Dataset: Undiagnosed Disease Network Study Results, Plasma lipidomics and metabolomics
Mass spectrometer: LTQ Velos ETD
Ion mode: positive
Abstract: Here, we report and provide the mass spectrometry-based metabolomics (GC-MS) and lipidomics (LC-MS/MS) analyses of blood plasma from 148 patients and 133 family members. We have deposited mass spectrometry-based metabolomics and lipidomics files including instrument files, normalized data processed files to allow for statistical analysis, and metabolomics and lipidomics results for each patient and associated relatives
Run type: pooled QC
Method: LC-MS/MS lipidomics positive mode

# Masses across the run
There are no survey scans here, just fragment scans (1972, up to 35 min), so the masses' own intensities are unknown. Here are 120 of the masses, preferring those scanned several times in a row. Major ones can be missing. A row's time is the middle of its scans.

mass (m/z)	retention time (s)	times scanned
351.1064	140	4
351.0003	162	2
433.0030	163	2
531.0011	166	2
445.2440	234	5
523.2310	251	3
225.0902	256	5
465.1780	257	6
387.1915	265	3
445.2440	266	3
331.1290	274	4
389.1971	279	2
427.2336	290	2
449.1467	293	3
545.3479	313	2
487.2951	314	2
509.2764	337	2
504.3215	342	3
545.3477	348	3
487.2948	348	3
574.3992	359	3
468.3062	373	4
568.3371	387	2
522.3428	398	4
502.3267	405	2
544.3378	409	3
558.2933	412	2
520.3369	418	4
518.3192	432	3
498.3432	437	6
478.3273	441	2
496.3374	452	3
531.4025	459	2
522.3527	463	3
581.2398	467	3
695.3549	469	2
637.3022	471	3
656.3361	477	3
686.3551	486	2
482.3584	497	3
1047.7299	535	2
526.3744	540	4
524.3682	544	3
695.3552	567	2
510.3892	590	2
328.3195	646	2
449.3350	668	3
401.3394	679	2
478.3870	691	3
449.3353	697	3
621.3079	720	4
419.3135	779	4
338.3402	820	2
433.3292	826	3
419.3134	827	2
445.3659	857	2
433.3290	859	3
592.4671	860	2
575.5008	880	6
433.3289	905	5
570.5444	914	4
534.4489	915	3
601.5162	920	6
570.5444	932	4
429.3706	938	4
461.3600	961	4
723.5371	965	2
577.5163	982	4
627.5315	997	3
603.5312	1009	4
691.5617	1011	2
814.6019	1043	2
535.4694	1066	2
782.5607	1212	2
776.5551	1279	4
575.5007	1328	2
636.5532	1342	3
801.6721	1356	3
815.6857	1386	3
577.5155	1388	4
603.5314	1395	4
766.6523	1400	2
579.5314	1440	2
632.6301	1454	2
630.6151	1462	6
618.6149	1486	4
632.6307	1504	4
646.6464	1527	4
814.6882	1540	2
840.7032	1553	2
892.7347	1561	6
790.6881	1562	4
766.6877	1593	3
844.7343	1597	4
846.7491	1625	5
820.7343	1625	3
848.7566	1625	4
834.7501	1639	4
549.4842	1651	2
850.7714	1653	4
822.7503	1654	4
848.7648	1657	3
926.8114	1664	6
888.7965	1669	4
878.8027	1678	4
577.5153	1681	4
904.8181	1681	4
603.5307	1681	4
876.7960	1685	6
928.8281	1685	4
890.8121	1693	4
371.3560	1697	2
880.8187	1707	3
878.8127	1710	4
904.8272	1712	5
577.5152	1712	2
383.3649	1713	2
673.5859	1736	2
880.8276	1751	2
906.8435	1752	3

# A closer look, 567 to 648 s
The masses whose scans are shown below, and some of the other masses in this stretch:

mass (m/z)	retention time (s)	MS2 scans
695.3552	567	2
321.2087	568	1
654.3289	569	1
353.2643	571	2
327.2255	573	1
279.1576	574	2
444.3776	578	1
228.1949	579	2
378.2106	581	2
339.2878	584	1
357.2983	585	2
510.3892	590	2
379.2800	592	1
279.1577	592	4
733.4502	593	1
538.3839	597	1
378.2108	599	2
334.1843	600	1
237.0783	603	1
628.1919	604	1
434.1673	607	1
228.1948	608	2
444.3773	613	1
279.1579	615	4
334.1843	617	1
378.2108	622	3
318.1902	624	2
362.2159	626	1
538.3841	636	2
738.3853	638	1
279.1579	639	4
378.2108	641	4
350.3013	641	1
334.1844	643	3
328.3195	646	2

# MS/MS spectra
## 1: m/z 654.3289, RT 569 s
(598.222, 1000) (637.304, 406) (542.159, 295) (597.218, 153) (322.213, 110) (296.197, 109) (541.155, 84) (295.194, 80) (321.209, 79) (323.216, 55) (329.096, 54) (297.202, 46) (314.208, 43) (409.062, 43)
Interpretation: Best ion formula, uncertain: C33H54NO8P2+. This spectrum alone may not be enough to confirm it.

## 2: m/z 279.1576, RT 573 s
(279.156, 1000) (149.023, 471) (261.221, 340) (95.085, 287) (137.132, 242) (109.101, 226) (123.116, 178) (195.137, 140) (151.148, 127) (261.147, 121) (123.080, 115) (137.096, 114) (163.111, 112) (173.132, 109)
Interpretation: C16H23O4+; most likely C16H22O4 as [M+H]+. No structure assigned. Class: Benzene and substituted derivatives.
Peak assignments:
  95.085 = C7H11+ (C9H12O4 lost)
  109.101 = C8H13+ (C8H10O4 lost)
  123.080 = C8H11O+ (C8H12O3 lost)
  123.116 = C9H15+ (C7H8O4 lost)
  137.096 = C9H13O+ (C7H10O3 lost)
  137.132 = C10H17+ (C6H6O4 lost)
  149.023 = C8H5O3+ (C8H18O lost)
  151.148 = C11H19+ (C5H4O4 lost)
  163.111 = C11H15O+ (C5H8O3 lost)
  173.132 = C13H17+ (C3H6O4 lost)
  195.137 = C12H19O2+ (C4H4O2 lost)
  261.147 = C16H21O3+ (H2O lost)
  279.156 = C16H23O4+ precursor

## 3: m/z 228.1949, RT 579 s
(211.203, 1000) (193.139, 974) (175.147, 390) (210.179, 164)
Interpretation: The ion is C13H26NO2+. This scan alone may not settle the call. Much of the strong signal is not assigned to this ion.

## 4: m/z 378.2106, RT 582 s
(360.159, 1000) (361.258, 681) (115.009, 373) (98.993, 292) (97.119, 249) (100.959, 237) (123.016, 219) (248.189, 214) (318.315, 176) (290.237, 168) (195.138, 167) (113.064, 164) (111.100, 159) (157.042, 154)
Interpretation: Unknown.

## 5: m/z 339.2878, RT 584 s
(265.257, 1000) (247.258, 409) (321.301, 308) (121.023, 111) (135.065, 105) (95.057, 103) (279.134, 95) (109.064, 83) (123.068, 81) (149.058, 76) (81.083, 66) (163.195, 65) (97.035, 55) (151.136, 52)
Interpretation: Best ion formula, uncertain: C21H39O3+. This scan alone may not settle the call. Much of the strong signal is not assigned to this ion.

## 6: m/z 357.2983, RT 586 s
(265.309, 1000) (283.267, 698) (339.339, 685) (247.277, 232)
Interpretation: The ion is C21H41O4+. This scan alone may not settle the call. Much of the strong signal is not assigned to this ion.

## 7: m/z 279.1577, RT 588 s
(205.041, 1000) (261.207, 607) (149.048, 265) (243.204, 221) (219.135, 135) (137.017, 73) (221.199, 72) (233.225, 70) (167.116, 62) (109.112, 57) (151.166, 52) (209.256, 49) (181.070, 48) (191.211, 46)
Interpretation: The ion is C16H23O4+. This scan alone may not settle the call. Much of the strong signal is not assigned to this ion.

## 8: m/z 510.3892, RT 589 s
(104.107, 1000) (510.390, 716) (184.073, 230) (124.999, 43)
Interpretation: Probably LPC O-18:0, C26H56NO6P, as [M+H]+.
Peak assignments:
  104.107 = C5H14NO+
  124.999 = C2H6O4P+
  184.073 = C5H15NO4P+
  510.390 = C26H57NO6P+ precursor

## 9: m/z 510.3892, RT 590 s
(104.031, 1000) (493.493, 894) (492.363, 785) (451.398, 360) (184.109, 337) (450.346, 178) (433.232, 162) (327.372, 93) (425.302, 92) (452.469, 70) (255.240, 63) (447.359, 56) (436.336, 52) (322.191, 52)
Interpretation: Best ion formula, uncertain: C26H57NO6P+. Much of the strong signal is not assigned to this ion.

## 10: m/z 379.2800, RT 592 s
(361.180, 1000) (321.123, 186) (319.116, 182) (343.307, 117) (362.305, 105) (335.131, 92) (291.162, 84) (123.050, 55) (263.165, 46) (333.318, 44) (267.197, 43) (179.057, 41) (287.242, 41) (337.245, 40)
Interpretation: The ion is C21H40NaO4+. This ion alone may not settle the call. Much of the strong signal is not assigned to this ion.

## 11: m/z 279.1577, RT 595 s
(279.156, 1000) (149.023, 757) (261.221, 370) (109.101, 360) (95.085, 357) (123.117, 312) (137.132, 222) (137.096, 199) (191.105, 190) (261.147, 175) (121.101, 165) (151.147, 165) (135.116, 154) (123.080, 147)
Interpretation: C16H23O4+; most likely C16H22O4 as [M+H]+. No structure assigned.
Peak assignments:
  95.085 = C7H11+ (C9H12O4 lost)
  109.101 = C8H13+ (C8H10O4 lost)
  121.101 = C9H13+ (C7H10O4 lost)
  123.080 = C8H11O+ (C8H12O3 lost)
  123.117 = C9H15+ (C7H8O4 lost)
  135.116 = C10H15+ (C6H8O4 lost)
  137.096 = C9H13O+ (C7H10O3 lost)
  137.132 = C10H17+ (C6H6O4 lost)
  149.023 = C8H5O3+ (C8H18O lost)
  151.147 = C11H19+ (C5H4O4 lost)
  261.147 = C16H21O3+ (H2O lost)
  279.156 = C16H23O4+ precursor
Candidates for C16H22O4 [M+H]+, with the chance of each:
  Dibutyl phthalate, CCCCOC(=O)c1ccccc1C(=O)OCCCC 0.20
  Diisobutyl phthalate, CC(C)COC(=O)c1ccccc1C(=O)OCC(C)C 0.11
  MEHP, CCCCC(CC)COC(=O)c1ccccc1C(=O)O 0.06
  Octyl hydrogen phthalate, CCCCCCCCOC(=O)c1ccccc1C(=O)O 0.04
  none of these 0.59

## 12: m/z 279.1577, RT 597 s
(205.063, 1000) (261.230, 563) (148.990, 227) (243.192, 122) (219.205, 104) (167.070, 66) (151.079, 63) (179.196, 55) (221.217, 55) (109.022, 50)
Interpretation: The ion is C16H23O4+. This scan alone may not settle the call. Much of the strong signal is not assigned to this ion.

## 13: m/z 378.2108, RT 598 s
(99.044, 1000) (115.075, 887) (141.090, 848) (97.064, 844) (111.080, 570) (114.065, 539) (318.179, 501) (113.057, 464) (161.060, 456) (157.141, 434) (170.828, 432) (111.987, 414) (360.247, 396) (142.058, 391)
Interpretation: Best ion formula, uncertain: C17H32NO8+. This spectrum alone may not be enough to confirm it.

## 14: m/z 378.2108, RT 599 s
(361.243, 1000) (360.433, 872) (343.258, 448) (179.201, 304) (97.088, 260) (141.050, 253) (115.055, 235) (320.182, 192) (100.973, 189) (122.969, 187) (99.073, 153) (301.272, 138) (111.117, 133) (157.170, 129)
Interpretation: Small ions: 111.117 C8H15+.

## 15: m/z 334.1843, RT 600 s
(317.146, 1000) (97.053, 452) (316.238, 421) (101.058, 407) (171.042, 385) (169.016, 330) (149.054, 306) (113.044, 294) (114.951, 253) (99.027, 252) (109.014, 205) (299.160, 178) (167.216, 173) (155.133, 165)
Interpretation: The ion is C15H28NO7+. This scan alone may not settle the call. Much of the strong signal is not assigned to this ion.

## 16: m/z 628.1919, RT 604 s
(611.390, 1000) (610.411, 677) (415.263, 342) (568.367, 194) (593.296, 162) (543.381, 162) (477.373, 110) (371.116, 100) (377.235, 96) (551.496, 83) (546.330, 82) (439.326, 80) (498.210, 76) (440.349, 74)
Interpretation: Likely siloxane background ion. This scan alone may not settle the call.

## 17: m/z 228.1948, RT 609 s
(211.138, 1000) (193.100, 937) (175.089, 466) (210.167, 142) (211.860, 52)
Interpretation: Best ion formula, uncertain: C13H26NO2+. This scan alone may not settle the call. Much of the strong signal is not assigned to this ion.

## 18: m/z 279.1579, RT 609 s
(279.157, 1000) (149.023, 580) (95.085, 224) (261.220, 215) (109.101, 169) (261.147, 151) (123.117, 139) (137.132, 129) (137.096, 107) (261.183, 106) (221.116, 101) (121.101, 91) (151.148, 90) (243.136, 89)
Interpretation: C16H23O4+; most likely C16H22O4 as [M+H]+. No structure assigned.
Peak assignments:
  95.085 = C7H11+ (C9H12O4 lost)
  109.101 = C8H13+ (C8H10O4 lost)
  121.101 = C9H13+ (C7H10O4 lost)
  123.117 = C9H15+ (C7H8O4 lost)
  137.096 = C9H13O+ (C7H10O3 lost)
  137.132 = C10H17+ (C6H6O4 lost)
  149.023 = C8H5O3+ (C8H18O lost)
  151.148 = C11H19+ (C5H4O4 lost)
  221.116 = C13H17O3+ (C3H6O lost)
  261.147 = C16H21O3+ (H2O lost)
  279.157 = C16H23O4+ precursor
Candidates for C16H22O4 [M+H]+, with the chance of each:
  Dibutyl phthalate, CCCCOC(=O)c1ccccc1C(=O)OCCCC 0.12
  Octyl hydrogen phthalate, CCCCCCCCOC(=O)c1ccccc1C(=O)O 0.03
  none of these 0.85

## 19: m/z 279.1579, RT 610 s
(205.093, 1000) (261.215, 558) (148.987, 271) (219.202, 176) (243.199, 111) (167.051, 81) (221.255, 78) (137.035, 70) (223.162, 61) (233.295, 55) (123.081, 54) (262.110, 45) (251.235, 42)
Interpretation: The ion is C16H23O4+. This scan alone may not settle the call. Much of the strong signal is not assigned to this ion.

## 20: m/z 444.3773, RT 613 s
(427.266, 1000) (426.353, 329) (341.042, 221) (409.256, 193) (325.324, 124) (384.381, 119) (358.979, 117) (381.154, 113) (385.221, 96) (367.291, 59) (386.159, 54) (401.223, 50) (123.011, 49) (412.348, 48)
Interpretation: Likely siloxane background ion. This scan alone may not settle the call.

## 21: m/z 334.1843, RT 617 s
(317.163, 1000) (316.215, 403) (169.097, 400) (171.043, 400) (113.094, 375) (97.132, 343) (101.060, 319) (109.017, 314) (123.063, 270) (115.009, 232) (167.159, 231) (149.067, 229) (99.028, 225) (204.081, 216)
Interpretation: The ion is C15H28NO7+. This scan alone may not settle the call. Much of the strong signal is not assigned to this ion.

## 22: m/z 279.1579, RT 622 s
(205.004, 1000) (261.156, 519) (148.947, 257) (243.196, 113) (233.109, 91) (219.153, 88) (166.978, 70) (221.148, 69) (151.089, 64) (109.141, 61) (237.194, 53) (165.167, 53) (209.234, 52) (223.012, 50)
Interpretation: The ion is C16H23O4+. This scan alone may not settle the call. Much of the strong signal is not assigned to this ion.

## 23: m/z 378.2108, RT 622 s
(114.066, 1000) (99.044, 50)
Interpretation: Best ion formula, uncertain: C17H32NO8+. This spectrum alone may not be enough to confirm it. Much of the strong signal is not assigned to this ion.

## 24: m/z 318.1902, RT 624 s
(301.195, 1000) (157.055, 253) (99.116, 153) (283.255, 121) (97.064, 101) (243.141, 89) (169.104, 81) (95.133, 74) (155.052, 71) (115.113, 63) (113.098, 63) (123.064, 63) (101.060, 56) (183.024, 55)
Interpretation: The ion is C15H28NO6+. This scan alone may not settle the call. Much of the strong signal is not assigned to this ion.

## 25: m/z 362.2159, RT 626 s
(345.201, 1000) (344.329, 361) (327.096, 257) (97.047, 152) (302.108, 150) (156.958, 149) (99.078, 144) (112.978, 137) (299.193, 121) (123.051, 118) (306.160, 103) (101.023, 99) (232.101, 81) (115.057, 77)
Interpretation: Best ion formula, uncertain: C17H32NO7+. This scan alone may not settle the call. Much of the strong signal is not assigned to this ion.

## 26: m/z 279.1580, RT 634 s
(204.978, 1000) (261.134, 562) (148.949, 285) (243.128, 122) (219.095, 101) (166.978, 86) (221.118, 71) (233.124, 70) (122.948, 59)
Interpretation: The ion is C16H23O4+. This scan alone may not settle the call. Much of the strong signal is not assigned to this ion.

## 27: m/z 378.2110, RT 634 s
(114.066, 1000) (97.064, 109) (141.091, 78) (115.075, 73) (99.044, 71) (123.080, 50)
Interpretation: Small ions: 141.091 C8H13O2+, 115.075 C6H11O2+, 114.066 C4H8N3O+, 99.044 C5H7O2+, 97.064 C6H9O+.

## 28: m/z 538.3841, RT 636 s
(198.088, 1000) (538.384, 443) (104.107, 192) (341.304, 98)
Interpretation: C27H57NO7P+; most likely C27H56NO7P as [M+H]+. No structure assigned. Class: Glycerophospholipids.
Peak assignments:
  104.107 = C5H14NO+
  198.088 = C6H17NO4P+
  341.304 = C21H41O3+ (C6H16NO4P lost)
  538.384 = C27H57NO7P+ precursor
Candidates, with the chance of each:
  CCCCCCCCCCCCCCCCOCC(COP(=O)([O-])OCCC[N+](C)(C)C)OC(C)=O as [M+H]+ 0.07
  CCCCCCCCCCCCCCCCOCC(COP(=O)(OC)OCC[N+](C)(C)C)OC(C)=O as [M]+ 0.04
  CCCCCCCCCCCCCCCCCC(=O)OCC(O)COP(=O)([O-])OCCC[N+](C)(C)C as [M+H]+ 0.04
  none of these 0.85

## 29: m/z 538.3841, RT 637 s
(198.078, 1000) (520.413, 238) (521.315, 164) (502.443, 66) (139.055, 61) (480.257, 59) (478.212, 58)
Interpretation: The ion is C27H57NO7P+. This scan alone may not settle the call. Much of the strong signal is not assigned to this ion.

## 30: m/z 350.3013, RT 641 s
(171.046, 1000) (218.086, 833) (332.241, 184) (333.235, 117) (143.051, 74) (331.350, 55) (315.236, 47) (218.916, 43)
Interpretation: The ion is C20H41NNaO2+. This ion alone may not settle the call.

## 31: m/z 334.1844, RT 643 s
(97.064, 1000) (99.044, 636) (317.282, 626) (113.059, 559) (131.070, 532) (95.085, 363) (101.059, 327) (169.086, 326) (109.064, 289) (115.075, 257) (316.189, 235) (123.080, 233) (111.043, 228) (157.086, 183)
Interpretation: Best ion formula, uncertain: C15H28NO7+. This spectrum alone may not be enough to confirm it.
Peak assignments:
  95.085 = C7H11+
  97.064 = C6H9O+
  99.044 = C5H7O2+
  101.059 = C5H9O2+
  109.064 = C7H9O+
  111.043 = C6H7O2+
  113.059 = C6H9O2+
  115.075 = C6H11O2+
  123.080 = C8H11O+
  131.070 = C6H11O3+
  157.086 = C8H13O3+ (C7H15NO4 lost)
  169.086 = C9H13O3+ (C6H15NO4 lost)

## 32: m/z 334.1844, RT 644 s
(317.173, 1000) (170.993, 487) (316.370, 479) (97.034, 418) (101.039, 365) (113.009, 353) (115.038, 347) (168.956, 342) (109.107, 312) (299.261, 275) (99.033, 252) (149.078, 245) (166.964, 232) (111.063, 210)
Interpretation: Small ions: 115.038 C5H7O3+, 101.039 C8H5+.

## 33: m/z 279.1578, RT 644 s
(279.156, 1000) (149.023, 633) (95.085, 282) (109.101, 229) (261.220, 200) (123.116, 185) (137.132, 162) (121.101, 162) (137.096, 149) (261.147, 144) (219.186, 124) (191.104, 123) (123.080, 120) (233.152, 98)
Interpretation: C16H23O4+; most likely C16H22O4 as [M+H]+. No structure assigned. Class: Benzene and substituted derivatives.
Peak assignments:
  95.085 = C7H11+ (C9H12O4 lost)
  109.101 = C8H13+ (C8H10O4 lost)
  121.101 = C9H13+ (C7H10O4 lost)
  123.080 = C8H11O+ (C8H12O3 lost)
  123.116 = C9H15+ (C7H8O4 lost)
  137.096 = C9H13O+ (C7H10O3 lost)
  137.132 = C10H17+ (C6H6O4 lost)
  149.023 = C8H5O3+ (C8H18O lost)
  233.152 = C15H21O2+ (CH2O2 lost)
  279.156 = C16H23O4+ precursor
Candidates for C16H22O4 [M+H]+, with the chance of each:
  Dibutyl phthalate, CCCCOC(=O)c1ccccc1C(=O)OCCCC 0.20
  Diisobutyl phthalate, CC(C)COC(=O)c1ccccc1C(=O)OCC(C)C 0.11
  MEHP, CCCCC(CC)COC(=O)c1ccccc1C(=O)O 0.06
  Octyl hydrogen phthalate, CCCCCCCCOC(=O)c1ccccc1C(=O)O 0.04
  none of these 0.59

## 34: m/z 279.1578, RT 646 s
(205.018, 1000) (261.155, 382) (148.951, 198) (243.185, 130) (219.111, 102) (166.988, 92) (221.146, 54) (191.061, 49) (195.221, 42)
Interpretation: The ion is C16H23O4+. This scan alone may not settle the call. Much of the strong signal is not assigned to this ion.

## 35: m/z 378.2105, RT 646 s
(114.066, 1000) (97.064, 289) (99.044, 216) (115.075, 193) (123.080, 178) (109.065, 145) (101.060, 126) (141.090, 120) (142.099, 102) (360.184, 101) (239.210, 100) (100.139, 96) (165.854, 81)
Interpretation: Best ion formula, uncertain: C17H32NO8+. This spectrum alone may not be enough to confirm it.
Peak assignments:
  97.064 = C6H9O+
  99.044 = C5H7O2+
  101.060 = C5H9O2+
  109.065 = C7H9O+
  115.075 = C6H11O2+
  123.080 = C8H11O+
  141.090 = C8H13O2+

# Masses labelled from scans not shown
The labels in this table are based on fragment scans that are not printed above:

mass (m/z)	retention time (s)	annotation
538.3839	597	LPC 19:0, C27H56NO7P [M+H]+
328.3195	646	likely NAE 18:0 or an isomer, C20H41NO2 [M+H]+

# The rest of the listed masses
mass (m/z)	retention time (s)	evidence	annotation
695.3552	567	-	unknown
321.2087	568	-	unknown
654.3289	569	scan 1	tentatively C33H54NO8P2+
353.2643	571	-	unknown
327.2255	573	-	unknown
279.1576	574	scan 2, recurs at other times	probably C16H22O4 [M+H]+ (perhaps background, or a peak's tail)
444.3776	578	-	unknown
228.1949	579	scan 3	probably C13H26NO2+ (the spectrum may be mixed)
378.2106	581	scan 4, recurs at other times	unknown (perhaps background, or a peak's tail)
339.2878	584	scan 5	tentatively C21H39O3+ (the spectrum may be mixed)
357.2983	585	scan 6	probably C21H41O4+ (the spectrum may be mixed)
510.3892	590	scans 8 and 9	likely LPC O-18:0, C26H56NO6P [M+H]+
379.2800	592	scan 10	probably C21H40NaO4+ (the spectrum may be mixed)
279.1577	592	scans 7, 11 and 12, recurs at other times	probably C16H22O4 [M+H]+ (perhaps background, or a peak's tail)
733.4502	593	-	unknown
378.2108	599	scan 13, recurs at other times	tentatively C17H32NO8+ (perhaps background, or a peak's tail)
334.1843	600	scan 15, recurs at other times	probably C15H28NO7+ (the spectrum may be mixed) (perhaps background, or a peak's tail)
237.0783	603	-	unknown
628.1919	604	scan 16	probably a siloxane background ion
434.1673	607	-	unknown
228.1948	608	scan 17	tentatively C13H26NO2+ (the spectrum may be mixed)
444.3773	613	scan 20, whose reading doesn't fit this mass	unknown
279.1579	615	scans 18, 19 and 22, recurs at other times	probably C16H22O4 [M+H]+ (perhaps background, or a peak's tail)
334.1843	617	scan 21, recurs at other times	probably C15H28NO7+ (the spectrum may be mixed) (perhaps background, or a peak's tail)
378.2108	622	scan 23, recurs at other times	tentatively C17H32NO8+ (the spectrum may be mixed) (perhaps background, or a peak's tail)
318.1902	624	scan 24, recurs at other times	probably C15H28NO6+ (the spectrum may be mixed) (perhaps background, or a peak's tail)
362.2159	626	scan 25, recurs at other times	tentatively C17H32NO7+ (the spectrum may be mixed) (perhaps background, or a peak's tail)
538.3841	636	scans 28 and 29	probably C27H56NO7P [M+H]+
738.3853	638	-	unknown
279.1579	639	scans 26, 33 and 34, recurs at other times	probably C16H22O4 [M+H]+ (perhaps background, or a peak's tail)
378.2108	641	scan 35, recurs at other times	tentatively C17H32NO8+ (perhaps background, or a peak's tail)
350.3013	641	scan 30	probably C20H41NNaO2+
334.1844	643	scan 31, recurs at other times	tentatively C15H28NO7+ (perhaps background, or a peak's tail)